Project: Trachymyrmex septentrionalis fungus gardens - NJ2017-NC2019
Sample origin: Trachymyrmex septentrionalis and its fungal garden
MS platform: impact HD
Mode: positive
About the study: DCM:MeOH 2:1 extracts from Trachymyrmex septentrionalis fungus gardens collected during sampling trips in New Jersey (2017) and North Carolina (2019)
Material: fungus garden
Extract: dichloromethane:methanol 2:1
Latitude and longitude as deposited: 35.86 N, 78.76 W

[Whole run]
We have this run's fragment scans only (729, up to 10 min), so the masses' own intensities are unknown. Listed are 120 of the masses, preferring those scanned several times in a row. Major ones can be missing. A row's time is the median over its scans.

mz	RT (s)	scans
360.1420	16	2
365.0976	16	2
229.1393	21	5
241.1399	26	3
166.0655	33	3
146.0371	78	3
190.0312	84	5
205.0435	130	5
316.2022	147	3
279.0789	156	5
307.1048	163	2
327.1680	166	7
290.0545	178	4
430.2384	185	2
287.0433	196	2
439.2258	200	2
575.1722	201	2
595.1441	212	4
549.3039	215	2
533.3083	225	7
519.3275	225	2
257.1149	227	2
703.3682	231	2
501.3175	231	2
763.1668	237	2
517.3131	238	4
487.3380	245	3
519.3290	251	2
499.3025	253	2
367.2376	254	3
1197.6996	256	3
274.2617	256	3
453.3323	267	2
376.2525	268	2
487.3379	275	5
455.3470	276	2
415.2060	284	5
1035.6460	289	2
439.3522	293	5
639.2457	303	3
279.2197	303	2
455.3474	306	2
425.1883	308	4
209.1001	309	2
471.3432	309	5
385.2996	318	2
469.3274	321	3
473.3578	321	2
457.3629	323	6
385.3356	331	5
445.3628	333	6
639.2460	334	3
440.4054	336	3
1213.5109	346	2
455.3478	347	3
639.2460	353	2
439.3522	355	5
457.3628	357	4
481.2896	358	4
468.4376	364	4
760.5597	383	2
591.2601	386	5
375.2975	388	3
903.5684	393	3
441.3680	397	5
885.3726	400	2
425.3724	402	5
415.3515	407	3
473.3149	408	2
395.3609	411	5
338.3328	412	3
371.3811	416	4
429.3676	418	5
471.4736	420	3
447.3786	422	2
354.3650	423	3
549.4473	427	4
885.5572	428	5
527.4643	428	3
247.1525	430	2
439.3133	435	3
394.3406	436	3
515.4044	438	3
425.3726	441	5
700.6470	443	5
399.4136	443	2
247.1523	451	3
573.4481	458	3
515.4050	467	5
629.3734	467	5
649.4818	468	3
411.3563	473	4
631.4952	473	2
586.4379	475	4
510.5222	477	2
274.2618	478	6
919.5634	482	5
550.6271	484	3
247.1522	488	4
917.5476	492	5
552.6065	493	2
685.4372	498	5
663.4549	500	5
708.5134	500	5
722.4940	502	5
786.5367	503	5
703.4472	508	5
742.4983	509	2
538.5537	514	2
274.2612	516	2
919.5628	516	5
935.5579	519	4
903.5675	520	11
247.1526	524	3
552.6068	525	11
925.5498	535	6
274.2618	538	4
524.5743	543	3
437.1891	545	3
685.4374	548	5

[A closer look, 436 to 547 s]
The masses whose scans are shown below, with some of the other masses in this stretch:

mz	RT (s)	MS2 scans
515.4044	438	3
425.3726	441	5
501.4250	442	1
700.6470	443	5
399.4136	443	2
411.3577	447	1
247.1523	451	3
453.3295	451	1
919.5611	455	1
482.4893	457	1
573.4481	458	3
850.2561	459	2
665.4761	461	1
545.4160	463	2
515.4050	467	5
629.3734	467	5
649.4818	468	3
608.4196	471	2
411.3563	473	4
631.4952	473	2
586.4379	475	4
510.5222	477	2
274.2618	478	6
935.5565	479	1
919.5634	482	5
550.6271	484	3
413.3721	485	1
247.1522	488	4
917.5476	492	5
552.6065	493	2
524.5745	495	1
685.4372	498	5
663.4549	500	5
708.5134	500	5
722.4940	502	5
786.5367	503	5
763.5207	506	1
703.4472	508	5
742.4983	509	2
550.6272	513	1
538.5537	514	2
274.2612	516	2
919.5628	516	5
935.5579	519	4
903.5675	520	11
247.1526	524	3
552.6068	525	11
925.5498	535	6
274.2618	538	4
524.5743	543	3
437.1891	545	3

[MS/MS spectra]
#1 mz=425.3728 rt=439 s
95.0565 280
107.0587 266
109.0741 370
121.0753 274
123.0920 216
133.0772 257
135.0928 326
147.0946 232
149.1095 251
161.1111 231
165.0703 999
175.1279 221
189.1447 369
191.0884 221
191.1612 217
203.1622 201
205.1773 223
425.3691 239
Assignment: Small ions: 165.0703 C13H9+, 123.0920 C7H11N2+.

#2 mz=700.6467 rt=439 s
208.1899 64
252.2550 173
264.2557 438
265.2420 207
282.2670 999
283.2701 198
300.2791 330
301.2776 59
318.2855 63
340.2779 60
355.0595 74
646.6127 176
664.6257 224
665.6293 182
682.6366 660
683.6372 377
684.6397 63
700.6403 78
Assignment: Ion formula probably C42H86NO6+. A better scan would help confirm this.

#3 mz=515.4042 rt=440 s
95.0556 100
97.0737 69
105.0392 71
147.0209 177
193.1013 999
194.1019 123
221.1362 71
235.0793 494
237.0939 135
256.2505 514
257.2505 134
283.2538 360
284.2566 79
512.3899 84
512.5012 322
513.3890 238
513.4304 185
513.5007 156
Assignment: Not annotated.

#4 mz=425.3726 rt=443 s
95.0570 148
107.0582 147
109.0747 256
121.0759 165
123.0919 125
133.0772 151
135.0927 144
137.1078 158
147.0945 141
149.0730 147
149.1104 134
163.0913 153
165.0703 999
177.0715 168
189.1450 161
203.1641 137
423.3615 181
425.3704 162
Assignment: Small ions: 165.0703 C13H9+, 137.1078 C8H13N2+, 123.0919 C7H11N2+, 121.0759 C7H9N2+.

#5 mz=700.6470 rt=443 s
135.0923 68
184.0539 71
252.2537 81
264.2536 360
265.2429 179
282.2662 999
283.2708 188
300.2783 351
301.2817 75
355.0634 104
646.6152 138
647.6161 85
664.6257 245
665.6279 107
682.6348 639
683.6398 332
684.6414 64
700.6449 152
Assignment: Ion formula probably C42H86NO6+. A better scan would help confirm this.

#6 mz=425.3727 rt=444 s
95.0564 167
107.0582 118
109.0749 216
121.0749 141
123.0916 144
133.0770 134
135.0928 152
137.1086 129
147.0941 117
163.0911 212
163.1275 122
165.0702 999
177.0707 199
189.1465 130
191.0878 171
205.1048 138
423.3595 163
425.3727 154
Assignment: Small ions: 165.0702 C13H9+, 123.0916 C7H11N2+.

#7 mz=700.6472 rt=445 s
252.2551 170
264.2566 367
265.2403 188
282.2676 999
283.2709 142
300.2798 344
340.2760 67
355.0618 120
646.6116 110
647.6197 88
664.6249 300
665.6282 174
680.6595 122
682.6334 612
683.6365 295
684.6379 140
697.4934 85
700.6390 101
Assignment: Ion formula probably C42H86NO6+. A better scan would help confirm this.

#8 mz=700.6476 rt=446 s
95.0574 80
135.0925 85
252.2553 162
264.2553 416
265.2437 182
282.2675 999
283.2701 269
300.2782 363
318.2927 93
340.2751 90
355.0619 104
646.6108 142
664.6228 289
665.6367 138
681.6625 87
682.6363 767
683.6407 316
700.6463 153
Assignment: Ion formula probably C42H86NO6+. A better scan would help confirm this.

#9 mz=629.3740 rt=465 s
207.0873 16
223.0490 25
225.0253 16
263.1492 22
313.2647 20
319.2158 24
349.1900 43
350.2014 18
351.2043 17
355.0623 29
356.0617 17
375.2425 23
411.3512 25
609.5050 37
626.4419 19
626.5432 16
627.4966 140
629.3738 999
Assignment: Ion formula probably C38H55NaO4P+. Another ion of the same compound would help confirm this.

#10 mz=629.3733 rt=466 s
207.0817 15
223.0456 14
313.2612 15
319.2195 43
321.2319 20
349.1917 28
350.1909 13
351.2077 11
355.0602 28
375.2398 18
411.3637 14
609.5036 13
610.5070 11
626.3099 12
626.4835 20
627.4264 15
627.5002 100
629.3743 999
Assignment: Ion formula probably C38H55NaO4P+. Another ion of the same compound would help confirm this.

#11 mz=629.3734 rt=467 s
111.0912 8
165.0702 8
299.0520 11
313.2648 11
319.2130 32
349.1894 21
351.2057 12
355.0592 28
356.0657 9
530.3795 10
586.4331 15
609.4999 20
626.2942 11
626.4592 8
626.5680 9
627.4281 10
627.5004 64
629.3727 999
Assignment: Ion formula probably C38H55NaO4P+. Another ion of the same compound would help confirm this.

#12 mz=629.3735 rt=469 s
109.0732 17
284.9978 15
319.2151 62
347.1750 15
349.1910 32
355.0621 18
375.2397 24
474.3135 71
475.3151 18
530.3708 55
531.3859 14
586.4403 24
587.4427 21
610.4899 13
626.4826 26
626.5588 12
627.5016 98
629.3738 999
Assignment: Ion formula probably C38H55NaO4P+. Another ion of the same compound would help confirm this.

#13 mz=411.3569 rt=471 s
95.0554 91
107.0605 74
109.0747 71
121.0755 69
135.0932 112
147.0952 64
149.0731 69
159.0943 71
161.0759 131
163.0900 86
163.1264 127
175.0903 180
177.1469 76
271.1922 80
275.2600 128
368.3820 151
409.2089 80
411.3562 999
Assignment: Small ions: 107.0605 C6H7N2+.

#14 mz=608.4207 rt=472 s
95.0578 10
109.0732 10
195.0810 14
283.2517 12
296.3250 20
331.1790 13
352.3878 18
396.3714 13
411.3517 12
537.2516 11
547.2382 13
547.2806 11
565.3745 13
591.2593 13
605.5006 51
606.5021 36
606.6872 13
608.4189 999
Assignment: Ion formula probably C36H60NNaO3P+. Another ion of the same compound would help confirm this.

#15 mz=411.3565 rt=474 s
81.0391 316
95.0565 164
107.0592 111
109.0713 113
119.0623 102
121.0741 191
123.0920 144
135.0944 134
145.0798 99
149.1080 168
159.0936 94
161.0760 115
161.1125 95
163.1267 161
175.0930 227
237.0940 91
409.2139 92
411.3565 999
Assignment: Small ions: 123.0920 C7H11N2+.

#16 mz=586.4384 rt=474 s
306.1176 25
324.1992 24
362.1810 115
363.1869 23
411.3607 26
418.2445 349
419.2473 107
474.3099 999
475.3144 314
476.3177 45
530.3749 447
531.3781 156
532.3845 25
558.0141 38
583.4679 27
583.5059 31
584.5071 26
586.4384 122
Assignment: Ion formula probably C36H61NO3P+. A better scan would help confirm this.

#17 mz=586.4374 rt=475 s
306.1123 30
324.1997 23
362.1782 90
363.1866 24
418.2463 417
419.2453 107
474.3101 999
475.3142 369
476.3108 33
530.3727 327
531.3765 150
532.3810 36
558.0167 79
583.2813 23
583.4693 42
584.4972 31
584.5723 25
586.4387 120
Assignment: Ion formula probably C36H61NO3P+. A better scan would help confirm this.

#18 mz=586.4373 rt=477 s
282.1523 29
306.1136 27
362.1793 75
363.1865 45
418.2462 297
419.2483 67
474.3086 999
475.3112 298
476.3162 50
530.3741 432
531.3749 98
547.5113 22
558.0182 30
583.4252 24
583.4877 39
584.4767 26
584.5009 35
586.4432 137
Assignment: Ion formula probably C36H61NO3P+. A better scan would help confirm this.

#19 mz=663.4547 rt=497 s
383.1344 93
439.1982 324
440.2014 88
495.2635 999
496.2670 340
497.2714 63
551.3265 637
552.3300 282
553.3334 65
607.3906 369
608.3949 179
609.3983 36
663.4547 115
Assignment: Ion formula C42H64O4P+; adduct and structure open.

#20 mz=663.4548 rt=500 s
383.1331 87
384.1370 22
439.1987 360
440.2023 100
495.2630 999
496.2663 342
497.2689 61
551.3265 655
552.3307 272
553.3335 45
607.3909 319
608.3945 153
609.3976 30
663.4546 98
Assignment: Ion formula C42H64O4P+; adduct and structure open. A better scan would help confirm this.

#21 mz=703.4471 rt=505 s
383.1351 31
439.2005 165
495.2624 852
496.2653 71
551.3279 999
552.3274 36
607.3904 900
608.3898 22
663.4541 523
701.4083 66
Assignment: Ion formula probably C42H65NaO5P+.
Peaks: 663.4541 = C42H64O4P+ (HNaO lost) | 551.3279 = C34H48O4P+ | 495.2624 = C28H41NaO4P+ | 439.2005 = C24H33NaO4P+

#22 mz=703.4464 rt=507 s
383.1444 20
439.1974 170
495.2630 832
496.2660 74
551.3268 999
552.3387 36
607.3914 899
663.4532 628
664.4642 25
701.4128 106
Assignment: Ion formula probably C42H65NaO5P+.
Peaks: 607.3914 = C38H56O4P+ (C4H9NaO lost) | 495.2630 = C28H41NaO4P+

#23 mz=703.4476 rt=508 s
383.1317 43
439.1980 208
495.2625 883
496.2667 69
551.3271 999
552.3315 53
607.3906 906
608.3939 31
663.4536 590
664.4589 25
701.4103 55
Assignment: Ion formula probably C42H65NaO5P+.
Peaks: 663.4536 = C42H64O4P+ (HNaO lost) | 607.3906 = C38H56O4P+ (C4H9NaO lost) | 495.2625 = C28H41NaO4P+

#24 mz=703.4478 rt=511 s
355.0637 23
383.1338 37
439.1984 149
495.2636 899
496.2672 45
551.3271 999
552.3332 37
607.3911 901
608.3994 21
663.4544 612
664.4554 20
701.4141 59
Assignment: Ion formula probably C42H65NaO5P+.
Peaks: 663.4544 = C42H64O4P+ (HNaO lost) | 607.3911 = C38H56O4P+ (C4H9NaO lost) | 495.2636 = C28H41NaO4P+

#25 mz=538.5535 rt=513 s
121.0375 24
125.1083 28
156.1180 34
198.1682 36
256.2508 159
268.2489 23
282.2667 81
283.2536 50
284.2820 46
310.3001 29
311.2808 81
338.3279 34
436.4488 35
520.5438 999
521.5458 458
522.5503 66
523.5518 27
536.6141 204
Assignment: Reads as inorganic or metal-containing ion.

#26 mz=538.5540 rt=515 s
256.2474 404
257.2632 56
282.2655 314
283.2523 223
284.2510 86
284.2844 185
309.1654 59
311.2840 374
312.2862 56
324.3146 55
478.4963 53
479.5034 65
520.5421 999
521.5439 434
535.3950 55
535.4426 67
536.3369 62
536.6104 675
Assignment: Reads as inorganic or metal-containing ion. A better scan would help confirm this.

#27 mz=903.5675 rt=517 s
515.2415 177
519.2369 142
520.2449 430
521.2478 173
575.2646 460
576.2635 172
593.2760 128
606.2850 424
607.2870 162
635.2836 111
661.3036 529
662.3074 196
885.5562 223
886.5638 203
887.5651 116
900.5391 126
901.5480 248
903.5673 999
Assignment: Ion formula probably C55H75N4O7+. This spectrum alone may not be enough to confirm it.
Peaks: 903.5673 = precursor | 606.2850 = C38H40NO6+ | 593.2760 = C35H37N4O5+ | 576.2635 = C36H36N2O5+• | 575.2646 = C35H35N4O4+ | 520.2449 = C29H34N3O6+ | 519.2369 = C31H35O7+

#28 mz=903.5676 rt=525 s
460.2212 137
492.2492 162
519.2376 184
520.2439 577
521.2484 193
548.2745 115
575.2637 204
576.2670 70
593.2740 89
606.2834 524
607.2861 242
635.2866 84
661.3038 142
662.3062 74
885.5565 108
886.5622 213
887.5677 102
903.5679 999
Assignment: Ion formula probably C55H75N4O7+. A better scan would help confirm this.
Peaks: 903.5679 = precursor | 886.5622 = C55H74N4O6+• | 635.2866 = C37H39N4O6+ | 593.2740 = C35H37N4O5+ | 575.2637 = C35H35N4O4+ | 548.2745 = C31H38N3O6+ | 520.2439 = C29H34N3O6+ | 492.2492 = C28H34N3O5+ | 460.2212 = C24H32N2O7+•

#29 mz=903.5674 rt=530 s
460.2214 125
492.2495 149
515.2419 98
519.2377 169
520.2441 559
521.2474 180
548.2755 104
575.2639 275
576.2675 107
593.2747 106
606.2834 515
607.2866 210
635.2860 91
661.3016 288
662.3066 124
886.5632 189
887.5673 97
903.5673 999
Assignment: C55H75N4O7+; most likely C55H74N4O7 as [M+H]+. No structure assigned. A better scan would help confirm this.
Peaks: 903.5673 = precursor | 661.3016 = C39H41N4O6+ | 635.2860 = C37H39N4O6+ | 593.2747 = C35H37N4O5+ | 575.2639 = C35H35N4O4+ | 548.2755 = C31H38N3O6+ | 520.2441 = C29H34N3O6+ | 515.2419 = C32H35O6+ | 492.2495 = C28H34N3O5+ | 460.2214 = C24H32N2O7+•

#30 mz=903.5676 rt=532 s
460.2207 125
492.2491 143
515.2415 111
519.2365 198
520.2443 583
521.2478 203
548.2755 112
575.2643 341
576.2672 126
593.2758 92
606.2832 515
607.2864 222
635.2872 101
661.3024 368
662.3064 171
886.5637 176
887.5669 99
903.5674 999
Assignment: C55H75N4O7+; most likely C55H74N4O7 as [M+H]+. No structure assigned. A better scan would help confirm this.
Peaks: 903.5674 = precursor | 661.3024 = C39H41N4O6+ | 635.2872 = C37H39N4O6+ | 593.2758 = C35H37N4O5+ | 575.2643 = C35H35N4O4+ | 548.2755 = C31H38N3O6+ | 520.2443 = C29H34N3O6+ | 492.2491 = C28H34N3O5+ | 460.2207 = C24H32N2O7+•

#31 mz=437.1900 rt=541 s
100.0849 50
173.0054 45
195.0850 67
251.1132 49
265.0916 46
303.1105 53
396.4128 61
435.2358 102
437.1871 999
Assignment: Ion formula probably C25H29N2O3S+. A better scan would help confirm this.

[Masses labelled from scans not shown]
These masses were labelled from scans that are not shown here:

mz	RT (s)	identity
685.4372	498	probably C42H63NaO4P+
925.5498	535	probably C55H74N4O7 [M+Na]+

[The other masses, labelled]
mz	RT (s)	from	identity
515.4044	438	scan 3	unlabelled
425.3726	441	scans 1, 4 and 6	unlabelled
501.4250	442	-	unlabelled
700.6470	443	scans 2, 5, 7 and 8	tentatively C42H86NO6+
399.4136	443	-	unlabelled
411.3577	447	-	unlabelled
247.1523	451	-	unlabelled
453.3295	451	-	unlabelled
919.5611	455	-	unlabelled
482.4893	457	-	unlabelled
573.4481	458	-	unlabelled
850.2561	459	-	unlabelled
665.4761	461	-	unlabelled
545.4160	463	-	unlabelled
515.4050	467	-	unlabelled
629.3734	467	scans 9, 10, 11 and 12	tentatively C38H55NaO4P+
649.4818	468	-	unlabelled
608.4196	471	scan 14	tentatively C36H60NNaO3P+
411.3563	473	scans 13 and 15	unlabelled
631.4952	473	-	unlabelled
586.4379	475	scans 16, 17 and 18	tentatively C36H61NO3P+
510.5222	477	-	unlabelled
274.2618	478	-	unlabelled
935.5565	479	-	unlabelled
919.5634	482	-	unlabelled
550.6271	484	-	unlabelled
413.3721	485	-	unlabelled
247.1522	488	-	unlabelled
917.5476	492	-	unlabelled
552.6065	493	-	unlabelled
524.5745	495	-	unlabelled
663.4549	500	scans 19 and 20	probably C42H64O4P+
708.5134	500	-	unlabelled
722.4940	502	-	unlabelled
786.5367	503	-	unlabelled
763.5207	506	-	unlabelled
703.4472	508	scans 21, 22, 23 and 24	tentatively C42H65NaO5P+
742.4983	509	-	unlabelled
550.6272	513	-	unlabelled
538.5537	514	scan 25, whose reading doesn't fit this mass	unlabelled
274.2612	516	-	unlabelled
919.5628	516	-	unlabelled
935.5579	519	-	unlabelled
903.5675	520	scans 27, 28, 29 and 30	probably C55H74N4O7 [M+H]+
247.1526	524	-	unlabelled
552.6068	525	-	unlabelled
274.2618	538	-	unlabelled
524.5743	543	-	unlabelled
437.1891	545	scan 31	tentatively C25H29N2O3S+